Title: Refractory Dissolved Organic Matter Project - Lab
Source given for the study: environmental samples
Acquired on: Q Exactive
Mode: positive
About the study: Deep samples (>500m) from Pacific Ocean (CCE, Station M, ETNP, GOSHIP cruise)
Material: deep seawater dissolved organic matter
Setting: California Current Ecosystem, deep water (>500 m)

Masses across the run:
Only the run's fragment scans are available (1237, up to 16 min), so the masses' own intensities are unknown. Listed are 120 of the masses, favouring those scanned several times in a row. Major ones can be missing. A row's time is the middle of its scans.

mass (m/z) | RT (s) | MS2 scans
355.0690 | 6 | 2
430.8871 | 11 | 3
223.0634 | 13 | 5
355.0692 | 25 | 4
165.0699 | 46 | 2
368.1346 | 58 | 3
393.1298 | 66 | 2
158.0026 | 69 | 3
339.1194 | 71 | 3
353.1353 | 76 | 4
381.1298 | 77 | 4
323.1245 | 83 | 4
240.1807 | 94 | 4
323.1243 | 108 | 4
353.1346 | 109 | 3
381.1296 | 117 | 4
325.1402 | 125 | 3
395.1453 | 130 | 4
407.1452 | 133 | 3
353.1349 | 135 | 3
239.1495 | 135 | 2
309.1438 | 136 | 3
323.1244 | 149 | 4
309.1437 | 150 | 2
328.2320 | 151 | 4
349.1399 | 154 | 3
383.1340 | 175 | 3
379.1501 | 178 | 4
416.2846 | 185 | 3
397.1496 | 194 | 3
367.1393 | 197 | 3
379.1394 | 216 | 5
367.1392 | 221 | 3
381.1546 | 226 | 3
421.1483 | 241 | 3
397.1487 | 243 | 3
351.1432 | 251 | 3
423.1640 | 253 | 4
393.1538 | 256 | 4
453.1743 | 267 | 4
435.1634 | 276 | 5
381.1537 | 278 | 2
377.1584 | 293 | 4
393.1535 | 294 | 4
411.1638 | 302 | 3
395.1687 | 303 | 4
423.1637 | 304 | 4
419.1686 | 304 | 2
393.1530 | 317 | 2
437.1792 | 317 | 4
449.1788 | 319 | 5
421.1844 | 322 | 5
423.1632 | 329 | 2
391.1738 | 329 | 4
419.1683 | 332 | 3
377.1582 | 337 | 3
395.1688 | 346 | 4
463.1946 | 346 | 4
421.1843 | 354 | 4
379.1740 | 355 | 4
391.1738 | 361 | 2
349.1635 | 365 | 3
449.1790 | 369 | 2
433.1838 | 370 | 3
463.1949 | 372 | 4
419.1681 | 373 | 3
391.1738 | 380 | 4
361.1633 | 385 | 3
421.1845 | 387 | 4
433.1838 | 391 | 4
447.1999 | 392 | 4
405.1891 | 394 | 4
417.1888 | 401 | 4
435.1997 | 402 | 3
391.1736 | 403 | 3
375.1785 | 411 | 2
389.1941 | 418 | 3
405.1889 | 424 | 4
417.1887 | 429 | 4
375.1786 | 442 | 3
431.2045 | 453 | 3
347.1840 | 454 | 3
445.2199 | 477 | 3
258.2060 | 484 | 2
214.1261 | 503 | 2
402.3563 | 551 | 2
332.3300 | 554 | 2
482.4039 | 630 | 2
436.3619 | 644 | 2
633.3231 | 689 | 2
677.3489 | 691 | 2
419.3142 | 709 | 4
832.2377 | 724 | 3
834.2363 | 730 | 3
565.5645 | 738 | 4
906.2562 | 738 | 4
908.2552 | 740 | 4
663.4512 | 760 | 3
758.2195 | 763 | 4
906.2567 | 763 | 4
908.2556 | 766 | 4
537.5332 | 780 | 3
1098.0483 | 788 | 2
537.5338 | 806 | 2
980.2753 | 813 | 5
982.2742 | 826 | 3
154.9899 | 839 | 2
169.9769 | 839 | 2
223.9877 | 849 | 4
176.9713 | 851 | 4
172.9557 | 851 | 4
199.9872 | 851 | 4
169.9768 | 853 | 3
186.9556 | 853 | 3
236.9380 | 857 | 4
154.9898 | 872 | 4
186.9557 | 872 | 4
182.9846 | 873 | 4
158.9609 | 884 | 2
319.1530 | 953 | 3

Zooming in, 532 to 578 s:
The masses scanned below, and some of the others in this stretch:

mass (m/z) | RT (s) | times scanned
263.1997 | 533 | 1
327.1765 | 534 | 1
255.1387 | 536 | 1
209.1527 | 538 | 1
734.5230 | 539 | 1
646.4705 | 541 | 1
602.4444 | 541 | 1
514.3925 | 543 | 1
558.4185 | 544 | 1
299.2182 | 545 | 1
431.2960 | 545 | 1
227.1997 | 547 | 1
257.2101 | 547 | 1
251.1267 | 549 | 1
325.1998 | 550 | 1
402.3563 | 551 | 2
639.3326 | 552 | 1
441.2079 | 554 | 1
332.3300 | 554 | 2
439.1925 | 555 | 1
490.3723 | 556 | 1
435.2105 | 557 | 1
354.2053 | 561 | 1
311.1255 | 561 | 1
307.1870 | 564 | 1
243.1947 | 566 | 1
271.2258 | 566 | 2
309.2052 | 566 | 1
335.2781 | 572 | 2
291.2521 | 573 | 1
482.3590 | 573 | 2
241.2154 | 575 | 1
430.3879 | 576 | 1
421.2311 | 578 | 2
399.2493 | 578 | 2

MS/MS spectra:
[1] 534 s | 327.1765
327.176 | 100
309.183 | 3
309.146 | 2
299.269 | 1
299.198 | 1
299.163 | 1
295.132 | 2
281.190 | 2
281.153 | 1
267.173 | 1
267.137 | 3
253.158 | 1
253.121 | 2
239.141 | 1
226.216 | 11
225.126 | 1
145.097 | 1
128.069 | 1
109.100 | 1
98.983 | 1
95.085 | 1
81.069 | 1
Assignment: Small ions: 145.097 C6H13N2O2+, 109.100 C8H13+, 95.085 C7H11+, 81.069 C6H9+.

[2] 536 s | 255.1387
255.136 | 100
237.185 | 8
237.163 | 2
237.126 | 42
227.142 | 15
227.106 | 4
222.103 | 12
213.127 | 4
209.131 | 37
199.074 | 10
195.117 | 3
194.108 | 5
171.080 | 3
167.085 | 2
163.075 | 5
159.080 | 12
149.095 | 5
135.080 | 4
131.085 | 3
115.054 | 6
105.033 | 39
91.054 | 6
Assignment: Small ions: 149.095 C10H13O+, 135.080 C9H11O+, 131.085 C10H11+, 115.054 C9H7+, 91.054 C7H7+.

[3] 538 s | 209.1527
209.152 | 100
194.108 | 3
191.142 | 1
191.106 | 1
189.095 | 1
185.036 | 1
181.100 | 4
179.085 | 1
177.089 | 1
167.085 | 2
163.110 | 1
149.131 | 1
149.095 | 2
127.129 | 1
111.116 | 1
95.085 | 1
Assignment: Fragment formulas: 191.142 C13H19O+, 149.131 C11H17+, 149.095 C10H13O+. Tentative composition C13H21O2+.

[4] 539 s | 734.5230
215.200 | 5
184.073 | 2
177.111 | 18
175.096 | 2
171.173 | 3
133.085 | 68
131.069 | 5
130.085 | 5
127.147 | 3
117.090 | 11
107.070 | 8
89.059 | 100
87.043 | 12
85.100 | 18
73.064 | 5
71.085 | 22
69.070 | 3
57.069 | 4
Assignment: Assigned product ions: 133.085 C6H13O3+, 89.059 C4H9O2+. [M+NH4]+ of C35H72O14; a weak lead is CCCCCCCCCOCCOCCOCCOCCOCCOCCOCCOCCOCCOCCOCCOCCOCCO or something close to it. Class: Organooxygen compounds.
Ranked candidates for C35H72O14 [M+NH4]+:
CCCCCCCCCOCCOCCOCCOCCOCCOCCOCCOCCOCCOCCOCCOCCOCCO 0.40
not listed 0.60

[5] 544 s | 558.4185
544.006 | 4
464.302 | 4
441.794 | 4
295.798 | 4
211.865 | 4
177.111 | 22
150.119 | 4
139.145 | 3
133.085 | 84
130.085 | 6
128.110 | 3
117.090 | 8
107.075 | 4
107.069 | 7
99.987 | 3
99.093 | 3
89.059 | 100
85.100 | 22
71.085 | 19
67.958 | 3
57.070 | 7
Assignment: Fragments: 177.111 C8H17O4+, 133.085 C6H13O3+, 89.059 C4H9O2+, 85.100 C6H13+. Tentatively CCCCCCCCCOCCOCCOCCOCCOCCOCCOCCOCCOCCO (C27H56O10, [M+NH4]+). Class: Organooxygen compounds.
Ranked candidates for C27H56O10 [M+NH4]+:
CCCCCCCCCOCCOCCOCCOCCOCCOCCOCCOCCOCCO 0.53
not listed 0.47

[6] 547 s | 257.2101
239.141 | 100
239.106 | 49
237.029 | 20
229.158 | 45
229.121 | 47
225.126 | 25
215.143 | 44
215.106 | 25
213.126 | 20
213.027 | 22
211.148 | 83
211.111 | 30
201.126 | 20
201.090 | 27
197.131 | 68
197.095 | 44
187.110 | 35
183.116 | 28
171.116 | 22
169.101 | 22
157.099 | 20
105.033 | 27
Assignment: Tentative composition C15H29O3+. The call may need more than this one scan.

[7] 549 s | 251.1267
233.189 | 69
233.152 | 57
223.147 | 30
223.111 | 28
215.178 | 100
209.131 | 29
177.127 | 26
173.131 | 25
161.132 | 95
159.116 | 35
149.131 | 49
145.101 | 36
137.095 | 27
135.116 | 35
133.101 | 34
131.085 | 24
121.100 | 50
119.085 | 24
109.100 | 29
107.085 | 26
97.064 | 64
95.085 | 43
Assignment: Fragments: 161.132 C12H17+, 149.131 C11H17+, 145.101 C11H13+, 121.100 C9H13+, 97.064 C6H9O+, 95.085 C7H11+. Tentative composition C14H19O4+.

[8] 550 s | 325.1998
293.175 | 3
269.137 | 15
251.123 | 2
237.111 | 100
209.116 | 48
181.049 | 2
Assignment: Fragment formulas: 269.137 C14H21O5+, 237.111 C13H17O4+, 209.116 C12H17O3+. C18H29O5+; most likely C18H28O5 as [M+H]+. No structure assigned.

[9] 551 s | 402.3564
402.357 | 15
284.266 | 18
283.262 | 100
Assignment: [M]+ of C23H48NO4; probably 2-hexadecanoyloxyethyl-bis(2-hydroxyethyl)-methylazanium, CCCCCCCCCCCCCCCC(=O)OCC[N+](C)(CCO)CCO or a near isomer.

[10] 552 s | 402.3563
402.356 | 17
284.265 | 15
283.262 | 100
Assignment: [M]+ of C23H48NO4; probably 2-hexadecanoyloxyethyl-bis(2-hydroxyethyl)-methylazanium, CCCCCCCCCCCCCCCC(=O)OCC[N+](C)(CCO)CCO or a near isomer.

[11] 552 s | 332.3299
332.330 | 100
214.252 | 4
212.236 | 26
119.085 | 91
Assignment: Fragments: 212.236 C14H30N+, 119.085 C9H11+. Composition C23H42N+; not identified further. Class: Benzene and substituted derivatives.

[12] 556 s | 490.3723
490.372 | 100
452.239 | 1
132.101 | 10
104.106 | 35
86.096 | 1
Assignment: Fragments: 132.101 C6H14NO2+, 104.106 C5H14NO+. [M+H]+ of C26H51NO7; probably LDGCC 16:0, CCCCCCCCCCCCCCCC(=O)OCC(O)COC(OCC[N+](C)(C)C)C(=O)[O-] or a near isomer.

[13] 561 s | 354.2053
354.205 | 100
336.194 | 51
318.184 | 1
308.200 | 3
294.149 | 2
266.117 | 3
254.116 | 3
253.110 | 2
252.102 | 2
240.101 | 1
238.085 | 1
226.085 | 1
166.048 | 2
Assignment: Composition C22H28NO3+; not identified further.

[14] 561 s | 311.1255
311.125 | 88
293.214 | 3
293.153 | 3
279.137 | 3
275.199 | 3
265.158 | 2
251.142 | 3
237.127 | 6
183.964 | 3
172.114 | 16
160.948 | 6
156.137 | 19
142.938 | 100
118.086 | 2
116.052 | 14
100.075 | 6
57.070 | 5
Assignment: Small ions: 156.137 C9H18NO+, 100.075 C5H10NO+.

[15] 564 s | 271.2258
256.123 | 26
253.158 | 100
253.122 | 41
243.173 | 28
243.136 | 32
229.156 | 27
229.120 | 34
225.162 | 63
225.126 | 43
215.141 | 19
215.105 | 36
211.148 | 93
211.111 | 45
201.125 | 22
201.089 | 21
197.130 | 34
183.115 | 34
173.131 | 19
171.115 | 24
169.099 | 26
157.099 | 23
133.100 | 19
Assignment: Tentative composition C16H31O3+. The call may need more than this one scan.

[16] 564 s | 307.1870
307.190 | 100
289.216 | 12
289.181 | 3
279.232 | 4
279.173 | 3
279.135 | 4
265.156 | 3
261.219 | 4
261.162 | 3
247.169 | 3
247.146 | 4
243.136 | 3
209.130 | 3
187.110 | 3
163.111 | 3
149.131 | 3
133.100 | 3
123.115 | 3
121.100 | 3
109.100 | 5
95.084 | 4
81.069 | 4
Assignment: Small ions: 121.100 C9H13+.

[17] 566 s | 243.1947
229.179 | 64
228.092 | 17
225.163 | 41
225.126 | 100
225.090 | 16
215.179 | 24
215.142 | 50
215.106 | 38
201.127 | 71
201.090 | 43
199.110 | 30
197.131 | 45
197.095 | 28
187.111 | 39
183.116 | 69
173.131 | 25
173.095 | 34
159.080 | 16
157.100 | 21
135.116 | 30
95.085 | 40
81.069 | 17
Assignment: Small ions: 95.085 C7H11+, 81.069 C6H9+.

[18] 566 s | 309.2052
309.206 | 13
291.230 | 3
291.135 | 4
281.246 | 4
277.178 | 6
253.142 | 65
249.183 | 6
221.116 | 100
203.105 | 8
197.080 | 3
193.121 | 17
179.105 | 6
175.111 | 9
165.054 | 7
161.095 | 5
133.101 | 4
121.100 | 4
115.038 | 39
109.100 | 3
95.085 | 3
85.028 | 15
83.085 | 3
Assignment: Assigned product ions: 253.142 C14H21O4+, 221.116 C13H17O3+, 115.038 C5H7O3+. Composition C18H29O4+; not identified further.

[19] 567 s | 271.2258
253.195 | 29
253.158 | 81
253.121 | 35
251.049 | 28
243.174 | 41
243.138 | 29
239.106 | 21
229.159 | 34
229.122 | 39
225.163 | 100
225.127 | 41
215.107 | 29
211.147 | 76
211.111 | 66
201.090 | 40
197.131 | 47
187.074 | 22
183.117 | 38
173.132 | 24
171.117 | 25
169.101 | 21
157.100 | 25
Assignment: Tentative composition C16H31O3+. The call may need more than this one scan.

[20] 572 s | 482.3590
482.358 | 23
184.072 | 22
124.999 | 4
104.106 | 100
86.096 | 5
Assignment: Probably LPC O-16:0, C24H52NO6P, as [M+H]+.

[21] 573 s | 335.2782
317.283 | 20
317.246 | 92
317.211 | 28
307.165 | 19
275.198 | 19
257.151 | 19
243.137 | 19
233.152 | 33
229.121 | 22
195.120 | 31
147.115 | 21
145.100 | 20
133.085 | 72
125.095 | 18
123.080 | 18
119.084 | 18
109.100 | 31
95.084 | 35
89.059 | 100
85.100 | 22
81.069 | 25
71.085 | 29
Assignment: Peaks explained: 147.115 C11H15+, 109.100 C8H13+, 95.084 C7H11+, 85.100 C6H13+, 81.069 C6H9+, 71.085 C5H11+. C18H39O5+; most likely C18H38O5 as [M+H]+. No structure assigned.

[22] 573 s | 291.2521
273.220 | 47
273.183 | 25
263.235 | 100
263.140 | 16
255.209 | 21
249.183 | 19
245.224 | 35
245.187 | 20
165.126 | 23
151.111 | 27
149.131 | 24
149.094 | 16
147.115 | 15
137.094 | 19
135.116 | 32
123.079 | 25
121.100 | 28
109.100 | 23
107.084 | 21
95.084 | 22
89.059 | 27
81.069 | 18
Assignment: Composition C16H35O4+; not identified further. A better scan would help confirm this.

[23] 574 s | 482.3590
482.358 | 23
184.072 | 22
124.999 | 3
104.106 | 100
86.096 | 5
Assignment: Peaks explained: 184.072 C5H15NO4P+, 104.106 C5H14NO+, 86.096 C5H12N+. Probably LPC O-16:0, C24H52NO6P, as [M+H]+.

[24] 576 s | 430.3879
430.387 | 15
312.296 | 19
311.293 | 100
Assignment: Tentative composition C25H52NO4+.
Ranked candidates:
bis(2-hydroxyethyl)-methyl-(2-octadecanoyloxyethyl)azanium, CCCCCCCCCCCCCCCCCC(=O)OCC[N+](C)(CCO)CCO as [M]+ 0.23
2-(2-prop-2-enoxyethoxy)ethyl octadecanoate, C=CCOCCOCCOC(=O)CCCCCCCCCCCCCCCCC as [M+NH4]+ 0.07
not listed 0.70

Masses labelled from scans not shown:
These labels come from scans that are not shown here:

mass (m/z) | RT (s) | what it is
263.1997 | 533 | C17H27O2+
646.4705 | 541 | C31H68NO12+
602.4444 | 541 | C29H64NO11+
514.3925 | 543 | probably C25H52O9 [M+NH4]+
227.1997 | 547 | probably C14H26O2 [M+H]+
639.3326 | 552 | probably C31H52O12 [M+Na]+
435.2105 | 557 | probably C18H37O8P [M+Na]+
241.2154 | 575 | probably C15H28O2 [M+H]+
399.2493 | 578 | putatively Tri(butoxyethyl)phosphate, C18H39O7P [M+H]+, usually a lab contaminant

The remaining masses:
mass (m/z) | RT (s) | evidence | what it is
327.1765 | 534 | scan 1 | unassigned
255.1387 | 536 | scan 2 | unassigned
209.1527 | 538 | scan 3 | tentatively C13H21O2+
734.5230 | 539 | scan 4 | tentatively CCCCCCCCCOCCOCCOCCOCCOCCOCCOCCOCCOCCOCCOCCOCCOCCO or an isomer, C35H72O14 [M+NH4]+, usually a lab contaminant
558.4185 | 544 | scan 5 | tentatively CCCCCCCCCOCCOCCOCCOCCOCCOCCOCCOCCOCCO, C27H56O10 [M+NH4]+, usually a lab contaminant
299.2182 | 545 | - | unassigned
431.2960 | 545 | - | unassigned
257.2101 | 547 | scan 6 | tentatively C15H29O3+
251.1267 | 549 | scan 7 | tentatively C14H19O4+
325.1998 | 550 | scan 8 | probably C18H28O5 [M+H]+
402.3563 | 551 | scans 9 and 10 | likely 2-hexadecanoyloxyethyl-bis(2-hydroxyethyl)-methylazanium or an isomer, C23H48NO4 [M]+, usually a lab contaminant
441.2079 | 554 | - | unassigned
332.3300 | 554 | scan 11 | C23H42N+
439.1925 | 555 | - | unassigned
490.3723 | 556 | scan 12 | likely LDGCC 16:0 or an isomer, C26H51NO7 [M+H]+
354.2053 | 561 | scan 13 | C22H28NO3+
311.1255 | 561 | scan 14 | unassigned
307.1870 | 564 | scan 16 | unassigned
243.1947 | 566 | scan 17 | unassigned
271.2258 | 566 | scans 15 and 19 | tentatively C16H31O3+
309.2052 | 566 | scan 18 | C18H29O4+
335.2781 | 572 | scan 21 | probably C18H38O5 [M+H]+
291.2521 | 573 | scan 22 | probably C16H35O4+
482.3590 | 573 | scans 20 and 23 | likely LPC O-16:0, C24H52NO6P [M+H]+
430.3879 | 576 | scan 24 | tentatively C25H52NO4+
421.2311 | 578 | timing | probably [M+Na]+ of the molecule that gives 399.2493 (putatively Tri(butoxyethyl)phosphate), usually a lab contaminant

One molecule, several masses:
- At 578 s, 2 masses probably come from one molecule, putatively Tri(butoxyethyl)phosphate (C18H39O7P), usually a lab contaminant: 399.2493 [M+H]+ and 421.2311 [M+Na]+.